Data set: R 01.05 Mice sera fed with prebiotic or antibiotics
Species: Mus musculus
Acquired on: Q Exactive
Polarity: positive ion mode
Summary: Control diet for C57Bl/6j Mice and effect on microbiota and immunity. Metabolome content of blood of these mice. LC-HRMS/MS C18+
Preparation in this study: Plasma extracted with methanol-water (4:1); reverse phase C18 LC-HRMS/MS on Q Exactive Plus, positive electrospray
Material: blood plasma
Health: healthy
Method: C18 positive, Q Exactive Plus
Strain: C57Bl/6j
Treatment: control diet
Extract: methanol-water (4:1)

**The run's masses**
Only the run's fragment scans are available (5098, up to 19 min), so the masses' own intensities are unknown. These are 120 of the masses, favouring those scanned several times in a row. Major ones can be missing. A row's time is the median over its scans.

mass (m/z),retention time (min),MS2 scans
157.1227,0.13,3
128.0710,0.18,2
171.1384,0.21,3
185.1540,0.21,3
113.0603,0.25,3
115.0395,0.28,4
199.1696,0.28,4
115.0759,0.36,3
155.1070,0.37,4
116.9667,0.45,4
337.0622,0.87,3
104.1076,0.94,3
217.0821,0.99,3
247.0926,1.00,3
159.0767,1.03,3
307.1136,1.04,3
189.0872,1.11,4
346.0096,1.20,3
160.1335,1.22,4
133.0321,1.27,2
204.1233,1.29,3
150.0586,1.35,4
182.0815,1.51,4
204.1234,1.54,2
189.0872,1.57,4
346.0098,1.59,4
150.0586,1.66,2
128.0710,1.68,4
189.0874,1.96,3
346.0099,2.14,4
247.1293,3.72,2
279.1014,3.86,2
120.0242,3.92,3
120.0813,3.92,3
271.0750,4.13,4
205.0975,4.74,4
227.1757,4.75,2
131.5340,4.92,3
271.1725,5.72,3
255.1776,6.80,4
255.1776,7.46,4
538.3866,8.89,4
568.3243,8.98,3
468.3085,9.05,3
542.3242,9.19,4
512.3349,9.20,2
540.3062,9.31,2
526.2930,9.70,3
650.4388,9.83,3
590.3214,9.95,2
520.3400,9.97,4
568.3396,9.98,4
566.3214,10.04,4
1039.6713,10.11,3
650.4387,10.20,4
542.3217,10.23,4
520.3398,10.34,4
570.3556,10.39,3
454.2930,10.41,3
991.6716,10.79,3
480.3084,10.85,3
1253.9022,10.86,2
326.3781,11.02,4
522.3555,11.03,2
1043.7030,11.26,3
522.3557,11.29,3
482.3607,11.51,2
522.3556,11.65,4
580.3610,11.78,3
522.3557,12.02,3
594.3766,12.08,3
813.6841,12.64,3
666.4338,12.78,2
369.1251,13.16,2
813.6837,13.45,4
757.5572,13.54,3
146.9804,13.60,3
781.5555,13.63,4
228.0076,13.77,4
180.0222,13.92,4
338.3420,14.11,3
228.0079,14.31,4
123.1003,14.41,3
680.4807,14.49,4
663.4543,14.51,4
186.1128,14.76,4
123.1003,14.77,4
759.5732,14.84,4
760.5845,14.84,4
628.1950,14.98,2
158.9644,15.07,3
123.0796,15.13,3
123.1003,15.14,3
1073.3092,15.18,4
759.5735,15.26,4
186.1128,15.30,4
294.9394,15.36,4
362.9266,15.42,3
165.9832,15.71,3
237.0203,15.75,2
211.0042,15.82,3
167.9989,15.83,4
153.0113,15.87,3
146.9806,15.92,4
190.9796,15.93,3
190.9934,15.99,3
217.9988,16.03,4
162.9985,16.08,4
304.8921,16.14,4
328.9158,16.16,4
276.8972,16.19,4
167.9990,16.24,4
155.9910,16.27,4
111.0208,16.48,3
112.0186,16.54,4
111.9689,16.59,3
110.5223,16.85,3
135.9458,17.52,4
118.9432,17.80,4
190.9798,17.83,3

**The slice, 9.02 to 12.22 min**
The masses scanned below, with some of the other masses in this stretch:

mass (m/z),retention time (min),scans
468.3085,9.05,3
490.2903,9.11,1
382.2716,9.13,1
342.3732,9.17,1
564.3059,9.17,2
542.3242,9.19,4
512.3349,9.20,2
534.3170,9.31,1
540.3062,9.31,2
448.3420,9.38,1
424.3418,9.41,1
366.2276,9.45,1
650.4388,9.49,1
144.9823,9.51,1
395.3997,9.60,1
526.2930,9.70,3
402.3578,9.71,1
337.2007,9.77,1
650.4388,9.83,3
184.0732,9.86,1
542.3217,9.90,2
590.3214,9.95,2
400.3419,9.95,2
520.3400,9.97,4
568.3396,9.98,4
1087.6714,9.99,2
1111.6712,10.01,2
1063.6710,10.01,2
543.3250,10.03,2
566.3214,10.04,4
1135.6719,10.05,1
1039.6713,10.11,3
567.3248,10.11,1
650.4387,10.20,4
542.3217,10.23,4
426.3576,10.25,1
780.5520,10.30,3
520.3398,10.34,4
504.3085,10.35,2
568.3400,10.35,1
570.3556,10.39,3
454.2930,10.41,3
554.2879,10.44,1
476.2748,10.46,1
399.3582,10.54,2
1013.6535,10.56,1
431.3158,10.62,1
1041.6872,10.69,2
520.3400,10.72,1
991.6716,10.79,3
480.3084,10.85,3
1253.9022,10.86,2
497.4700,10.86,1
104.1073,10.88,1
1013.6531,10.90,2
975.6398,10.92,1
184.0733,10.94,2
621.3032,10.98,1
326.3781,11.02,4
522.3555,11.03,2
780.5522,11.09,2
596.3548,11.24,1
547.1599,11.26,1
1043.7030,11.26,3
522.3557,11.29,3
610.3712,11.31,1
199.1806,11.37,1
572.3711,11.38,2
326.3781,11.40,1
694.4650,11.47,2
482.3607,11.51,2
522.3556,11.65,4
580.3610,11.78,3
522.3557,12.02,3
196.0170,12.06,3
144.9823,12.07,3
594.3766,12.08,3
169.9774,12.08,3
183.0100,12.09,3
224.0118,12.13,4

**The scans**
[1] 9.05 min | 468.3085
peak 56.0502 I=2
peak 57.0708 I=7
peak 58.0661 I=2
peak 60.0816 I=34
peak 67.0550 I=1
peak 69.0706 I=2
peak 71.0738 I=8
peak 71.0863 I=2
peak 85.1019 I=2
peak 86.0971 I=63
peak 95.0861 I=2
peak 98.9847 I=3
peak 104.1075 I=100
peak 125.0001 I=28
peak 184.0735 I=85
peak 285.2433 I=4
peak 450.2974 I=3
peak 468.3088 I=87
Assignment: Fragments are those of a lysophosphatidylcholine. Mass fits LPC 14:0, C22H46NO7P, as [M+H]+.
Fragment ions: m/z 57.0708 C4H9+ | m/z 60.0816 C3H10N+ | m/z 86.0971 C5H12N+ | m/z 104.1075 C5H14NO+ | m/z 125.0001 C2H6O4P+ | m/z 184.0735 C5H15NO4P+ | m/z 468.3088 C22H47NO7P+ precursor

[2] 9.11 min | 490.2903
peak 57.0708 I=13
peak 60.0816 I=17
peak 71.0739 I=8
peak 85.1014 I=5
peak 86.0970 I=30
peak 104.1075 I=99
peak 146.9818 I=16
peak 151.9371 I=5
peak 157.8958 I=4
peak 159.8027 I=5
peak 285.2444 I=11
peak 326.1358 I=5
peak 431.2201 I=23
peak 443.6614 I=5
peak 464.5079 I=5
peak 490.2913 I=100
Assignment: Comes out with scan 1, and together they fit one molecule, C22H46NO7P, as [M+H]+ there and [M+Na]+ here. C22H46NO7P, [M+Na]+: LPC 14:0 or an isomer (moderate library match). Belongs to lysophosphatidylcholine.
Fragment ions: m/z 86.0970 C5H12N+ | m/z 104.1075 C5H14NO+ | m/z 146.9818 C2H5NaO4P+ | m/z 285.2444 C17H33O3+ | m/z 431.2201 C19H37NaO7P+ loss of C3H9N | m/z 490.2913 C22H46NNaO7P+ precursor

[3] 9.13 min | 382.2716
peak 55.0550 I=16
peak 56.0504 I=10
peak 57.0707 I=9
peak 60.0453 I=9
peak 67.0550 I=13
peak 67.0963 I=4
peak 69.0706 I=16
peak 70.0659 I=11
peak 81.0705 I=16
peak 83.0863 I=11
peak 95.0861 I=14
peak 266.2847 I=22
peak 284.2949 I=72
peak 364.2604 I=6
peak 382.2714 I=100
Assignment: C18H40NO5P, [M+H]+: SPBP 18:0;O2 or an isomer (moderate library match). Compound class: sphingoid base phosphate.
Fragment ions: m/z 60.0453 C2H6NO+ | m/z 81.0705 C6H9+ | m/z 95.0861 C7H11+ | m/z 284.2949 C18H38NO+ loss of H3PO4 | m/z 382.2714 C18H41NO5P+ precursor

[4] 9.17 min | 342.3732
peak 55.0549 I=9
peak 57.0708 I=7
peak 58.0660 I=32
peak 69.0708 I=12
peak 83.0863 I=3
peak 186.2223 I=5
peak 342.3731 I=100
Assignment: Ion formula C22H48NO+; adduct and structure open. (p = 1.00).
Fragment ions: m/z 55.0549 C4H7+ | m/z 57.0708 C4H9+ | m/z 58.0660 C3H8N+ | m/z 69.0708 C5H9+ | m/z 83.0863 C6H11+ | m/z 186.2223 C12H28N+ loss of C10H20O | m/z 342.3731 C22H48NO+ precursor

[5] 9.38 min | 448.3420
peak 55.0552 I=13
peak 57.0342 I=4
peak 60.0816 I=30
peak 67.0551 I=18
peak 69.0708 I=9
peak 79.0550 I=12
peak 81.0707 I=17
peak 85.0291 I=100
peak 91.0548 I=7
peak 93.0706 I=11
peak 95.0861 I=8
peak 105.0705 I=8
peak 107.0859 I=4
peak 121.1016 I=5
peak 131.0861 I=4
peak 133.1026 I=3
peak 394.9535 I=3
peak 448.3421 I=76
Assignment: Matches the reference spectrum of CAR 20:4: C27H45NO4, ion [M+H]+. (acylcarnitine).
Fragment ions: m/z 55.0552 C4H7+ | m/z 57.0342 C3H5O+ | m/z 60.0816 C3H10N+ | m/z 67.0551 C5H7+ | m/z 69.0708 C5H9+ | m/z 79.0550 C6H7+ | m/z 81.0707 C6H9+ | m/z 85.0291 C4H5O2+ | m/z 91.0548 C7H7+ | m/z 93.0706 C7H9+ | m/z 95.0861 C7H11+ | m/z 105.0705 C8H9+ | m/z 107.0859 C8H11+ | m/z 121.1016 C9H13+ | m/z 131.0861 C10H11+ | m/z 133.1026 C10H13+ | m/z 448.3421 C27H46NO4+ precursor

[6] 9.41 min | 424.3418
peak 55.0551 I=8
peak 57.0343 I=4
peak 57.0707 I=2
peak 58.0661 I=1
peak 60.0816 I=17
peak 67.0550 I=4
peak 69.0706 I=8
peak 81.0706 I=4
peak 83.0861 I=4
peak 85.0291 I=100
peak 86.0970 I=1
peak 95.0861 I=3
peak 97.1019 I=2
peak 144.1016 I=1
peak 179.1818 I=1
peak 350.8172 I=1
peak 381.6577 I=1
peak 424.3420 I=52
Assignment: Ion formula C25H46NO4+; adduct and structure open. (p = 1.00). Likely class: Fatty Acyls.
Fragment ions: m/z 55.0551 C4H7+ | m/z 60.0816 C3H10N+ | m/z 67.0550 C5H7+ | m/z 69.0706 C5H9+ | m/z 81.0706 C6H9+ | m/z 85.0291 C4H5O2+ | m/z 424.3420 C25H46NO4+ precursor

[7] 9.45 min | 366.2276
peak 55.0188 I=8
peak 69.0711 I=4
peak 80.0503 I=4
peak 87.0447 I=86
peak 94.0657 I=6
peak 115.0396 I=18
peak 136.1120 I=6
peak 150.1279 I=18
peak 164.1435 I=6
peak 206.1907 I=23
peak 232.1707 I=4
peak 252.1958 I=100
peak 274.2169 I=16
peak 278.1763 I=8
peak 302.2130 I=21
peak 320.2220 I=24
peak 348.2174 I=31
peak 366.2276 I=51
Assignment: Ion formula C20H32NO5+; adduct and structure open. (p = 1.00).
Fragment ions: m/z 55.0188 C3H3O+ | m/z 69.0711 C5H9+ | m/z 87.0447 C4H7O2+ | m/z 94.0657 C6H8N+ | m/z 115.0396 C5H7O3+ | m/z 136.1120 C9H14N+ | m/z 150.1279 C10H16N+ | m/z 164.1435 C11H18N+ | m/z 206.1907 C14H24N+ loss of C6H8O5 | m/z 232.1707 C15H22NO+ loss of C5H10O4 | m/z 252.1958 C15H26NO2+ loss of C5H6O3 | m/z 274.2169 C18H28NO+ loss of C2H4O4 | m/z 278.1763 C16H24NO3+ loss of C4H8O2 | m/z 302.2130 C19H28NO2+ loss of CH2O2 + H2O | m/z 348.2174 C20H30NO4+ loss of H2O | m/z 366.2276 C20H32NO5+ precursor

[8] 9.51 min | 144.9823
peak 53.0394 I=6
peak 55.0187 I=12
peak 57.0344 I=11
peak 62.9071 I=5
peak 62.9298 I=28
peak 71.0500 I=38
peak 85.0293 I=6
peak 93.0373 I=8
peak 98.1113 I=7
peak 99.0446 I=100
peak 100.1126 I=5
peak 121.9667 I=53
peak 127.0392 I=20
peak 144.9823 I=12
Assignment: Reads as inorganic or metal-containing ion. A better scan would help confirm this. (p = 0.78)

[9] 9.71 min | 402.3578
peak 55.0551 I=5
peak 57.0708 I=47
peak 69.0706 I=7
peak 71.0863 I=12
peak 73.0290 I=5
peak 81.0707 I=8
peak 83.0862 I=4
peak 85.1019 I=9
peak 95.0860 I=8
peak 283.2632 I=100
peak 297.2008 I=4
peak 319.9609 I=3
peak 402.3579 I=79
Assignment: Ion formula C23H48NO4+; adduct and structure open. (p = 0.99).
Fragment ions: m/z 55.0551 C4H7+ | m/z 57.0708 C4H9+ | m/z 69.0706 C5H9+ | m/z 71.0863 C5H11+ | m/z 73.0290 C3H5O2+ | m/z 81.0707 C6H9+ | m/z 83.0862 C6H11+ | m/z 85.1019 C6H13+ | m/z 95.0860 C7H11+ | m/z 283.2632 C18H35O2+ loss of C5H13NO2 | m/z 402.3579 C23H48NO4+ precursor

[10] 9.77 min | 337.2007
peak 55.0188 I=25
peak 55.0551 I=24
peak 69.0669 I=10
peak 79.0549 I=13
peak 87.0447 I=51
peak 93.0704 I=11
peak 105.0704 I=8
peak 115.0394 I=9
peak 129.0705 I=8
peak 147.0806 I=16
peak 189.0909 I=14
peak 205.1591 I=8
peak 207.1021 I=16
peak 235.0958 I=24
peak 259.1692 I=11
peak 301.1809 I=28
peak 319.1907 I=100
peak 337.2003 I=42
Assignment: Ion formula C19H29O5+; adduct and structure open. (p = 0.98).
Fragment ions: m/z 55.0188 C3H3O+ | m/z 55.0551 C4H7+ | m/z 79.0549 C6H7+ | m/z 87.0447 C4H7O2+ | m/z 93.0704 C7H9+ | m/z 105.0704 C8H9+ | m/z 115.0394 C5H7O3+ | m/z 129.0705 C10H9+ | m/z 147.0806 C10H11O+ loss of C9H18O4 | m/z 189.0909 C12H13O2+ loss of C7H16O3 | m/z 205.1591 C14H21O+ loss of C5H8O4 | m/z 207.1021 C12H15O3+ loss of C7H14O2 | m/z 301.1809 C19H25O3+ loss of 2 H2O | m/z 319.1907 C19H27O4+ loss of H2O | m/z 337.2003 C19H29O5+ precursor

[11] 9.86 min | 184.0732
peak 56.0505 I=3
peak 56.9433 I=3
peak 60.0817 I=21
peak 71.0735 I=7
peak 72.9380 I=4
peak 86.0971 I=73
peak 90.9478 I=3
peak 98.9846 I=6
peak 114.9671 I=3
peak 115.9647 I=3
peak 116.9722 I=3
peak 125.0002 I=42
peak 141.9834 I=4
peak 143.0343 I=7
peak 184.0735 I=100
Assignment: Ion formula C5H15NO4P+; adduct and structure open. May be an in-source fragment. (p = 1.00).
Fragment ions: m/z 56.0505 C3H6N+ | m/z 60.0817 C3H10N+ loss of C2H5O4P | m/z 86.0971 C5H12N+ loss of H3PO4 | m/z 98.9846 H4O4P+ loss of C5H11N | m/z 125.0002 C2H6O4P+ loss of C3H9N | m/z 184.0735 C5H15NO4P+ precursor

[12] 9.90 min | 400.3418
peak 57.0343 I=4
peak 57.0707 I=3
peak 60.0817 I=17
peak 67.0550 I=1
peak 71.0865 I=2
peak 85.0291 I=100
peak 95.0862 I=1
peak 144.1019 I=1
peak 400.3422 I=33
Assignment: Ion formula C23H46NO4+; adduct and structure open. (p = 1.00). Likely class: Fatty Acyls.
Fragment ions: m/z 57.0343 C3H5O+ | m/z 60.0817 C3H10N+ | m/z 85.0291 C4H5O2+ | m/z 400.3422 C23H46NO4+ precursor

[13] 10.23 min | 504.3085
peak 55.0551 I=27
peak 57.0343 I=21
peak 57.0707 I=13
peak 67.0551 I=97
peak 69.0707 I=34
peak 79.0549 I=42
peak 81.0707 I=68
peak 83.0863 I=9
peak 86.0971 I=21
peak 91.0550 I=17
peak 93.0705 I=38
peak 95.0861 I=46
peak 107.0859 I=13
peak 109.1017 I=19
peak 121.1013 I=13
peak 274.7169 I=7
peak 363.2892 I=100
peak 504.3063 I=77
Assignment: LPE 20:3, C25H46NO7P, [M+H]+; lysophosphatidylethanolamine by its class-specific fragments.
Fragment ions: m/z 55.0551 C4H7+ | m/z 57.0343 C3H5O+ | m/z 57.0707 C4H9+ | m/z 67.0551 C5H7+ | m/z 69.0707 C5H9+ | m/z 79.0549 C6H7+ | m/z 81.0707 C6H9+ | m/z 83.0863 C6H11+ | m/z 91.0550 C7H7+ | m/z 93.0705 C7H9+ | m/z 95.0861 C7H11+ | m/z 107.0859 C8H11+ | m/z 109.1017 C8H13+ | m/z 121.1013 C9H13+ | m/z 504.3063 C25H47NO7P+ precursor

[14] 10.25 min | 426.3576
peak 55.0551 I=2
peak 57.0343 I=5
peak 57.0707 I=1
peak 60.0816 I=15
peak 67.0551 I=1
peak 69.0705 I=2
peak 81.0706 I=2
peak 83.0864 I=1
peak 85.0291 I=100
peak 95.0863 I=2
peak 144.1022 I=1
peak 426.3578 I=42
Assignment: Ion formula C25H48NO4+; adduct and structure open. (p = 1.00). Likely class: Fatty Acyls.
Fragment ions: m/z 57.0343 C3H5O+ | m/z 60.0816 C3H10N+ | m/z 85.0291 C4H5O2+ | m/z 426.3578 C25H48NO4+ precursor

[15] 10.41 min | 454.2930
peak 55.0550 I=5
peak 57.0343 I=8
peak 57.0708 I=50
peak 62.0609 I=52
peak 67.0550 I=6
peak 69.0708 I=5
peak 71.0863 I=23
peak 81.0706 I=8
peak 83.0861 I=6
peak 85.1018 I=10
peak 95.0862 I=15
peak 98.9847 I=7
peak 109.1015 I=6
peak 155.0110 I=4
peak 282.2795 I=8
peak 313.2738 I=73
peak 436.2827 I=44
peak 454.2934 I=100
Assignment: [M+H]+ of LPE 16:0, C21H44NO7P (rule-based lipid annotation). The spectrum gives chain length, not branching or attachment site.
Fragment ions: m/z 55.0550 C4H7+ | m/z 57.0343 C3H5O+ | m/z 57.0708 C4H9+ | m/z 62.0609 C2H8NO+ | m/z 67.0550 C5H7+ | m/z 69.0708 C5H9+ | m/z 71.0863 C5H11+ | m/z 81.0706 C6H9+ | m/z 83.0861 C6H11+ | m/z 85.1018 C6H13+ | m/z 95.0862 C7H11+ | m/z 98.9847 H4O4P+ | m/z 109.1015 C8H13+ | m/z 155.0110 C3H8O5P+ | m/z 282.2795 C18H36NO+ loss of C3H9O6P | m/z 313.2738 C19H37O3+ loss of C2H8NO4P | m/z 436.2827 C21H43NO6P+ loss of H2O | m/z 454.2934 C21H45NO7P+ precursor

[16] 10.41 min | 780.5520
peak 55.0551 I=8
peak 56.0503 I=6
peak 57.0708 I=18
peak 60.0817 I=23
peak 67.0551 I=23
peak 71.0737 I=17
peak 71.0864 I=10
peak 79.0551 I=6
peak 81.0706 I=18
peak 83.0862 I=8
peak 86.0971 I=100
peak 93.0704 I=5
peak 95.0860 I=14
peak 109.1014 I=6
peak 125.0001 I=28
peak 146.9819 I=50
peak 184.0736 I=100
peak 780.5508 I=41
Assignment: Ion formula C42H80NNaO8P+; adduct and structure open. (p = 0.97). Likely class: Glycerophospholipids. Another ion of the same compound would help confirm this.
Fragment ions: m/z 55.0551 C4H7+ | m/z 56.0503 C3H6N+ | m/z 57.0708 C4H9+ | m/z 60.0817 C3H10N+ | m/z 67.0551 C5H7+ | m/z 71.0864 C5H11+ | m/z 79.0551 C6H7+ | m/z 81.0706 C6H9+ | m/z 83.0862 C6H11+ | m/z 86.0971 C5H12N+ | m/z 93.0704 C7H9+ | m/z 95.0860 C7H11+ | m/z 109.1014 C8H13+ | m/z 146.9819 C2H5NaO4P+ | m/z 780.5508 C42H80NNaO8P+ precursor

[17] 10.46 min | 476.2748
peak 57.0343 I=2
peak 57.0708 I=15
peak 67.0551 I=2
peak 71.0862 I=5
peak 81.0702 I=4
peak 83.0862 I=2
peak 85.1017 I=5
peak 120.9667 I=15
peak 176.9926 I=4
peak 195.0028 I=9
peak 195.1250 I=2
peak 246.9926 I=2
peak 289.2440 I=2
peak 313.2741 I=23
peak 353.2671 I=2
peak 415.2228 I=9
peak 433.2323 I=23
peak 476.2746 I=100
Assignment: Elutes with scan 15, and the two masses fit one molecule, C21H44NO7P, as [M+H]+ there and [M+Na]+ here. Lipid LPE 16:0 (C21H44NO7P, [M+Na]+), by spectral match. Class: lysophosphatidylethanolamine.
Fragment ions: m/z 57.0343 C3H5O+ | m/z 57.0708 C4H9+ | m/z 67.0551 C5H7+ | m/z 71.0862 C5H11+ | m/z 81.0702 C6H9+ | m/z 83.0862 C6H11+ | m/z 85.1017 C6H13+ | m/z 176.9926 C3H7NaO5P+ | m/z 313.2741 C19H37O3+ loss of C2H7NNaO4P | m/z 353.2671 C19H38NaO4+ loss of C2H6NO3P | m/z 415.2228 C19H37NaO6P+ loss of C2H7NO | m/z 476.2746 C21H44NNaO7P+ precursor

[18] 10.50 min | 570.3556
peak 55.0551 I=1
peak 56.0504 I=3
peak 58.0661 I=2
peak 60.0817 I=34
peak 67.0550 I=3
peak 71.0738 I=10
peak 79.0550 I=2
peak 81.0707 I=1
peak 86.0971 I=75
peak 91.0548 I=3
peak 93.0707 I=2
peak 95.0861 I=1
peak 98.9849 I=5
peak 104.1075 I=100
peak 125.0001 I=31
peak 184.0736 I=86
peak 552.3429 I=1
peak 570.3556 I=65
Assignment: lysophosphatidylcholine; LPC 22:5; C30H52NO7P; [M+H]+.
Fragment ions: m/z 60.0817 C3H10N+ | m/z 86.0971 C5H12N+ | m/z 98.9849 H4O4P+ | m/z 104.1075 C5H14NO+ | m/z 125.0001 C2H6O4P+ | m/z 184.0736 C5H15NO4P+ | m/z 570.3556 C30H53NO7P+ precursor

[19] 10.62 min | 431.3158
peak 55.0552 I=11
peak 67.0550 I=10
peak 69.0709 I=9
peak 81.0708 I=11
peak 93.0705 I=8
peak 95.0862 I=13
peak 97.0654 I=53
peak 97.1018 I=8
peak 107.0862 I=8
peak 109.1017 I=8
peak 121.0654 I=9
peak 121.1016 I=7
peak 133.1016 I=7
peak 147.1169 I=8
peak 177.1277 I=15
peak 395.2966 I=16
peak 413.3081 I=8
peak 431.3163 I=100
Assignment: [M+H]+ of C27H42O4: CC(CCCC(C)C1CCC2C3C(O)CC4=CC(=O)CCC4(C)C3CCC12C)C(=O)O. (p = 0.92). Likely class: Steroids and steroid derivatives.
Fragment ions: m/z 55.0552 C4H7+ | m/z 67.0550 C5H7+ | m/z 69.0709 C5H9+ | m/z 81.0708 C6H9+ | m/z 93.0705 C7H9+ | m/z 95.0862 C7H11+ | m/z 97.0654 C6H9O+ | m/z 97.1018 C7H13+ | m/z 107.0862 C8H11+ | m/z 109.1017 C8H13+ | m/z 121.0654 C8H9O+ | m/z 121.1016 C9H13+ | m/z 133.1016 C10H13+ | m/z 147.1169 C11H15+ | m/z 177.1277 C12H17O+ | m/z 395.2966 C27H39O2+ loss of 2 H2O | m/z 413.3081 C27H41O3+ loss of H2O | m/z 431.3163 C27H43O4+ precursor
Structure candidates for C27H42O4 [M+H]+, most likely first: CC(CCCC(C)C1CCC2C3C(O)CC4=CC(=O)CCC4(C)C3CCC12C)C(=O)O: 0.92 | none of these: 0.08

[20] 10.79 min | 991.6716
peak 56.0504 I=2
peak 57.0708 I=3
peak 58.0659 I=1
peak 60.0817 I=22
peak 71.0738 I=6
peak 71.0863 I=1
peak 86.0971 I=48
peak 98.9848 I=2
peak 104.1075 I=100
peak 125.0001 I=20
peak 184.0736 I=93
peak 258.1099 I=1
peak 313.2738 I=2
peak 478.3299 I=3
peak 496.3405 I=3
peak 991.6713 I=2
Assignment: Ion formula C48H101N2O14P2+; adduct and structure open. (p = 0.98). Likely class: Glycerophospholipids.
Fragment ions: m/z 60.0817 C3H10N+ | m/z 86.0971 C5H12N+ | m/z 104.1075 C5H14NO+ | m/z 125.0001 C2H6O4P+ | m/z 184.0736 C5H15NO4P+ | m/z 991.6713 C48H101N2O14P2+ precursor

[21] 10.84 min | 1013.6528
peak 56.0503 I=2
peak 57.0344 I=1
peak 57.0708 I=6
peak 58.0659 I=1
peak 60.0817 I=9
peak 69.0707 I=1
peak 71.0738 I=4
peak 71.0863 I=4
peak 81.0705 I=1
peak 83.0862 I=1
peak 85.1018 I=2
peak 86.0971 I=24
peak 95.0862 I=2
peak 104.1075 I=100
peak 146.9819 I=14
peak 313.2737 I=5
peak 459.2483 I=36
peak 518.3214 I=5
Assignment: Ion formula C48H100N2NaO14P2+; adduct and structure open. (p = 0.99). Likely class: Glycerophospholipids.
Fragment ions: m/z 57.0708 C4H9+ | m/z 60.0817 C3H10N+ | m/z 71.0863 C5H11+ | m/z 86.0971 C5H12N+ | m/z 104.1075 C5H14NO+ | m/z 146.9819 C2H5NaO4P+

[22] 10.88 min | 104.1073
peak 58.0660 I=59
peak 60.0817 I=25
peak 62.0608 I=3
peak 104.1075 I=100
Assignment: Ion formula C5H14NO+; adduct and structure open. (p = 1.00). Likely class: Organonitrogen compounds. May be an in-source fragment.
Fragment ions: m/z 58.0660 C3H8N+ loss of C2H6O | m/z 60.0817 C3H10N+ loss of C2H4O | m/z 62.0608 C2H8NO+ loss of C3H6 | m/z 104.1075 C5H14NO+ precursor

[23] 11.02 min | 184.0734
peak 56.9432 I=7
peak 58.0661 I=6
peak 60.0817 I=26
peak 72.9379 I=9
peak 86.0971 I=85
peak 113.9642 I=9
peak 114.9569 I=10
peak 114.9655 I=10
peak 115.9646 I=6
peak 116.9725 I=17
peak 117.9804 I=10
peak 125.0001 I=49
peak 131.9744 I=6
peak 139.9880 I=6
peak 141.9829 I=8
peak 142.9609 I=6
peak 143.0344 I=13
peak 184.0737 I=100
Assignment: Ion formula C5H15NO4P+; adduct and structure open. (p = 1.00). Likely class: Organonitrogen compounds. May be an in-source fragment.
Fragment ions: m/z 58.0661 C3H8N+ loss of C2H7O4P | m/z 60.0817 C3H10N+ loss of C2H5O4P | m/z 86.0971 C5H12N+ loss of H3PO4 | m/z 125.0001 C2H6O4P+ loss of C3H9N | m/z 184.0737 C5H15NO4P+ precursor

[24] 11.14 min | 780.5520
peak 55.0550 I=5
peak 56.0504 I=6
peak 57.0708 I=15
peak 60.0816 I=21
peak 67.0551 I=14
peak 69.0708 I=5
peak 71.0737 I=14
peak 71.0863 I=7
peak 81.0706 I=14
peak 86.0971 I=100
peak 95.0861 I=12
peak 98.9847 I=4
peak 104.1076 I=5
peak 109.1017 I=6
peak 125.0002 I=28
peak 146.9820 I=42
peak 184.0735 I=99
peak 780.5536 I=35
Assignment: Ion formula C42H80NNaO8P+; adduct and structure open. (p = 0.93). Likely class: Glycerophospholipids. Another ion of the same compound would help confirm this.
Fragment ions: m/z 55.0550 C4H7+ | m/z 56.0504 C3H6N+ | m/z 57.0708 C4H9+ | m/z 60.0816 C3H10N+ | m/z 67.0551 C5H7+ | m/z 69.0708 C5H9+ | m/z 71.0863 C5H11+ | m/z 81.0706 C6H9+ | m/z 86.0971 C5H12N+ | m/z 95.0861 C7H11+ | m/z 104.1076 C5H14NO+ | m/z 109.1017 C8H13+ | m/z 146.9820 C2H5NaO4P+ | m/z 780.5536 C42H80NNaO8P+ precursor

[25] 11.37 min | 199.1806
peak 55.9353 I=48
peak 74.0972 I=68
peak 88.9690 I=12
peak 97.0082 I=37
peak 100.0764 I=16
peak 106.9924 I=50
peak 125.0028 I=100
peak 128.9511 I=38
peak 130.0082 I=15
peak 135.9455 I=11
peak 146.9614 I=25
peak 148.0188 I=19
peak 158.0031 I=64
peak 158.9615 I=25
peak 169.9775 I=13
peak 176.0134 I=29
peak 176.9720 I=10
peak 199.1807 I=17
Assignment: Best ion formula, uncertain: C11H23N2O+. The call may need more than this one scan. Some main peaks are unassigned, so the spectrum may be mixed.

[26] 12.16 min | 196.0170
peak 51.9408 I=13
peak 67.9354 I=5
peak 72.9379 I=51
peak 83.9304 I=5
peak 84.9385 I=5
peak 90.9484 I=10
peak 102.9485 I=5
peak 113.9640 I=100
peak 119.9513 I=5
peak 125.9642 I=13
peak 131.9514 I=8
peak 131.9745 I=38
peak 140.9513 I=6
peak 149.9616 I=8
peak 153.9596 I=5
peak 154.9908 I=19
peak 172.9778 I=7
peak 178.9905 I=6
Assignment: Reads as inorganic or metal-containing ion. (p = 0.80)

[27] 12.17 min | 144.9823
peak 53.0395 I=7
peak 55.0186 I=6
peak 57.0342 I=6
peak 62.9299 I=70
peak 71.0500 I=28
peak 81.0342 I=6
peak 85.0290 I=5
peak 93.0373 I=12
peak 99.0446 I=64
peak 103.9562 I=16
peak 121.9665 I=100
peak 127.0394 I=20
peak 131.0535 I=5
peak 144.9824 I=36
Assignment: Reads as inorganic or metal-containing ion. A better scan would help confirm this. (p = 0.78)

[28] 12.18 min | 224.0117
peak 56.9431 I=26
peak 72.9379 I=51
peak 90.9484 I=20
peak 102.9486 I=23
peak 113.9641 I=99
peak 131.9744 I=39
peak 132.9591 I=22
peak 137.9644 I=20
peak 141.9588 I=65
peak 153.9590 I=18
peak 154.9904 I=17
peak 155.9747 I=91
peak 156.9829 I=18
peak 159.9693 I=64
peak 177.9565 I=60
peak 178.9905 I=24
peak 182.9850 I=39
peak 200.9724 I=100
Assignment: Reads as inorganic or metal-containing ion. (p = 0.80)

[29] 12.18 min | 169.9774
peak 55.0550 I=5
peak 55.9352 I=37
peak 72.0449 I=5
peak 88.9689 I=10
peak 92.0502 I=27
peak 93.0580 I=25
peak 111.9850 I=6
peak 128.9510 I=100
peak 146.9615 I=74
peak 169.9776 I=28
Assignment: Reads as inorganic or metal-containing ion. (p = 0.80)

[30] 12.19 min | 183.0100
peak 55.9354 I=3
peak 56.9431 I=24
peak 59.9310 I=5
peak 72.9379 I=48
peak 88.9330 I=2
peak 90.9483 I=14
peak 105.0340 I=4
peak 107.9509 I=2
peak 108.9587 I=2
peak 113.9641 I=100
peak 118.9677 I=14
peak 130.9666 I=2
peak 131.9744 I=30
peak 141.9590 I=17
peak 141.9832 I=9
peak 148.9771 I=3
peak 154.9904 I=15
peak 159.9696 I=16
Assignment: Reads as inorganic or metal-containing ion. (p = 0.80)

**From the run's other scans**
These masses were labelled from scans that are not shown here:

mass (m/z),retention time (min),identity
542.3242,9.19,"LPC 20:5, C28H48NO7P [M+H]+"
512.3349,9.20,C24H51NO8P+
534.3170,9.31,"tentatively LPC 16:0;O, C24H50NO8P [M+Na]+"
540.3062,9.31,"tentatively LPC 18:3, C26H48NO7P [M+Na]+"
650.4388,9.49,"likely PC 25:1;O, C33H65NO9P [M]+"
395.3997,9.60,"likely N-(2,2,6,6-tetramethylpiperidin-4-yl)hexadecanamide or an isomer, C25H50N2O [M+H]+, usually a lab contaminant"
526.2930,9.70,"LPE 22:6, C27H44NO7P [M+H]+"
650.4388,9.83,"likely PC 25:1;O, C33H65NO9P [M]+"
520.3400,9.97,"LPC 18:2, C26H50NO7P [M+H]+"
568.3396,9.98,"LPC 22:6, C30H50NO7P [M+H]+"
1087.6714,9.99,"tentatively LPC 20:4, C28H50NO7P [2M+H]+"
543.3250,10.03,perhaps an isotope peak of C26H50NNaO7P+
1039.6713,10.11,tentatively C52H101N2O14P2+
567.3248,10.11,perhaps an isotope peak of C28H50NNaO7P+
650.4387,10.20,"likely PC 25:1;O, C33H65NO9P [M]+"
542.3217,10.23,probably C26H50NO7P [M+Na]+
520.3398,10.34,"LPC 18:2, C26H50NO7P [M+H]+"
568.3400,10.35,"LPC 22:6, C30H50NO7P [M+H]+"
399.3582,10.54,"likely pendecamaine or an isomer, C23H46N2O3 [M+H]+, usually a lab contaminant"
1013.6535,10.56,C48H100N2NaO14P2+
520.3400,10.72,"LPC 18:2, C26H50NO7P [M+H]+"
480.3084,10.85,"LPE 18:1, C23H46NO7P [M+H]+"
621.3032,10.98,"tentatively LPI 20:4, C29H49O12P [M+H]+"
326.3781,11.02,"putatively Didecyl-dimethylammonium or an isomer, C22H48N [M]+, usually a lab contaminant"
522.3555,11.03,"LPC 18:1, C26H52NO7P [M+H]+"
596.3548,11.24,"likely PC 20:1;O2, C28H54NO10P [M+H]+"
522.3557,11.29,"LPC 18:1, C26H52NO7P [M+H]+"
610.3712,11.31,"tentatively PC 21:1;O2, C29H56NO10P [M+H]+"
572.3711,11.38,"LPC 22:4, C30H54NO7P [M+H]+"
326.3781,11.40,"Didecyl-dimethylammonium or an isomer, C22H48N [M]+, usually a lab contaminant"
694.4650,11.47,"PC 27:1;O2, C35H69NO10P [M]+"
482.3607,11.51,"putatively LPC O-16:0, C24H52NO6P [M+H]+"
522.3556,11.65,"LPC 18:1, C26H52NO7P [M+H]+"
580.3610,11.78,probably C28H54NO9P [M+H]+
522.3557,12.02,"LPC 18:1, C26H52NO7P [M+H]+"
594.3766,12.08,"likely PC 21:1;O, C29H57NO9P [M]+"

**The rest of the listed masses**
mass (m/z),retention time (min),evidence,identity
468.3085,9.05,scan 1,"LPC 14:0, C22H46NO7P [M+H]+"
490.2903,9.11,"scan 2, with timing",probably [M+Na]+ of the molecule that gives 468.3085 (LPC 14:0)
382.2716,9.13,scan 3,"tentatively SPBP 18:0;O2 or an isomer, C18H40NO5P [M+H]+"
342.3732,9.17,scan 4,C22H48NO+
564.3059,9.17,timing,probably [M+Na]+ of the molecule that gives 542.3242 (LPC 20:5)
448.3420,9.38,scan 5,"putatively CAR 20:4, C27H45NO4 [M+H]+"
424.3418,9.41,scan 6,C25H46NO4+
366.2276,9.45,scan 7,C20H32NO5+
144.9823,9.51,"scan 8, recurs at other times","probably an inorganic or metal-containing ion (perhaps background, or a peak's tail)"
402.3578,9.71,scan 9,C23H48NO4+
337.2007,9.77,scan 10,C19H29O5+
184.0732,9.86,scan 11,C5H15NO4P+
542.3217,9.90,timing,probably [M+Na]+ of the molecule that gives 520.3400 (LPC 18:2)
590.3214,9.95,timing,probably [M+Na]+ of the molecule that gives 568.3396 (LPC 22:6)
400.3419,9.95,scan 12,C23H46NO4+
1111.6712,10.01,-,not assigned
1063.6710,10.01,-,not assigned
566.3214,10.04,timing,probably [M+Na]+ of the molecule that gives 1087.6714 (tentatively LPC 20:4)
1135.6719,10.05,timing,probably [2M+H]+ of the molecule that gives 568.3396 (LPC 22:6)
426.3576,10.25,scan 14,C25H48NO4+
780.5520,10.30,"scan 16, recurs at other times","probably C42H80NNaO8P+ (perhaps background, or a peak's tail)"
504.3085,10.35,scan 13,"LPE 20:3, C25H46NO7P [M+H]+"
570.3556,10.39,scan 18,"LPC 22:5, C30H52NO7P [M+H]+"
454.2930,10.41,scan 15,"LPE 16:0, C21H44NO7P [M+H]+"
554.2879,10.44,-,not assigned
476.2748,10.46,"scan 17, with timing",probably [M+Na]+ of the molecule that gives 454.2930 (LPE 16:0)
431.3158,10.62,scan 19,"CC(CCCC(C)C1CCC2C3C(O)CC4=CC(=O)CCC4(C)C3CCC12C)C(=O)O, C27H42O4 [M+H]+"
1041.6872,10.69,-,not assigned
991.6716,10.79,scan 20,C48H101N2O14P2+
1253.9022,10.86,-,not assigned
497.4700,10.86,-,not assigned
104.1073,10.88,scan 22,C5H14NO+
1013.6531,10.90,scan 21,C48H100N2NaO14P2+
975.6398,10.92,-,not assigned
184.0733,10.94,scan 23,C5H15NO4P+
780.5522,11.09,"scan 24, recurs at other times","probably C42H80NNaO8P+ (perhaps background, or a peak's tail)"
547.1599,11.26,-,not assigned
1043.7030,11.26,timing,probably [2M+H]+ of the molecule that gives 522.3557 (LPC 18:1)
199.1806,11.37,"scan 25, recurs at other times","tentatively C11H23N2O+ (the spectrum may be mixed) (perhaps background, or a peak's tail)"
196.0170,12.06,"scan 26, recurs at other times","probably an inorganic or metal-containing ion (perhaps background, or a peak's tail)"
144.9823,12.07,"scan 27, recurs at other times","probably an inorganic or metal-containing ion (perhaps background, or a peak's tail)"
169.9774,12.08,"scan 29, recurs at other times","probably an inorganic or metal-containing ion (perhaps background, or a peak's tail)"
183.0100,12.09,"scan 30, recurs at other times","probably an inorganic or metal-containing ion (perhaps background, or a peak's tail)"
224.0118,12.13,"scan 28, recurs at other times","probably an inorganic or metal-containing ion (perhaps background, or a peak's tail)"

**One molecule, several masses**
- At 9.05 min, 2 masses probably come from one molecule, LPC 14:0 (C22H46NO7P): 468.3085 [M+H]+ and 490.2903 [M+Na]+.
- At 9.19 min, 2 masses probably come from one molecule, LPC 20:5 (C28H48NO7P): 542.3242 [M+H]+ and 564.3059 [M+Na]+.
- At 9.97 min, 2 masses probably come from one molecule, LPC 18:2 (C26H50NO7P): 520.3400 [M+H]+ and 542.3217 [M+Na]+.
- At 9.98 min, 3 masses probably come from one molecule, LPC 22:6 (C30H50NO7P): 568.3396 [M+H]+, 590.3214 [M+Na]+ and 1135.6719 [2M+H]+.
- At 9.99 min, 2 masses probably come from one molecule, tentatively LPC 20:4 (C28H50NO7P): 1087.6714 [2M+H]+ and 566.3214 [M+Na]+.
- At 10.41 min, 2 masses probably come from one molecule, LPE 16:0 (C21H44NO7P): 454.2930 [M+H]+ and 476.2748 [M+Na]+.
- At 11.29 min, 2 masses probably come from one molecule, LPC 18:1 (C26H52NO7P): 522.3557 [M+H]+ and 1043.7030 [2M+H]+.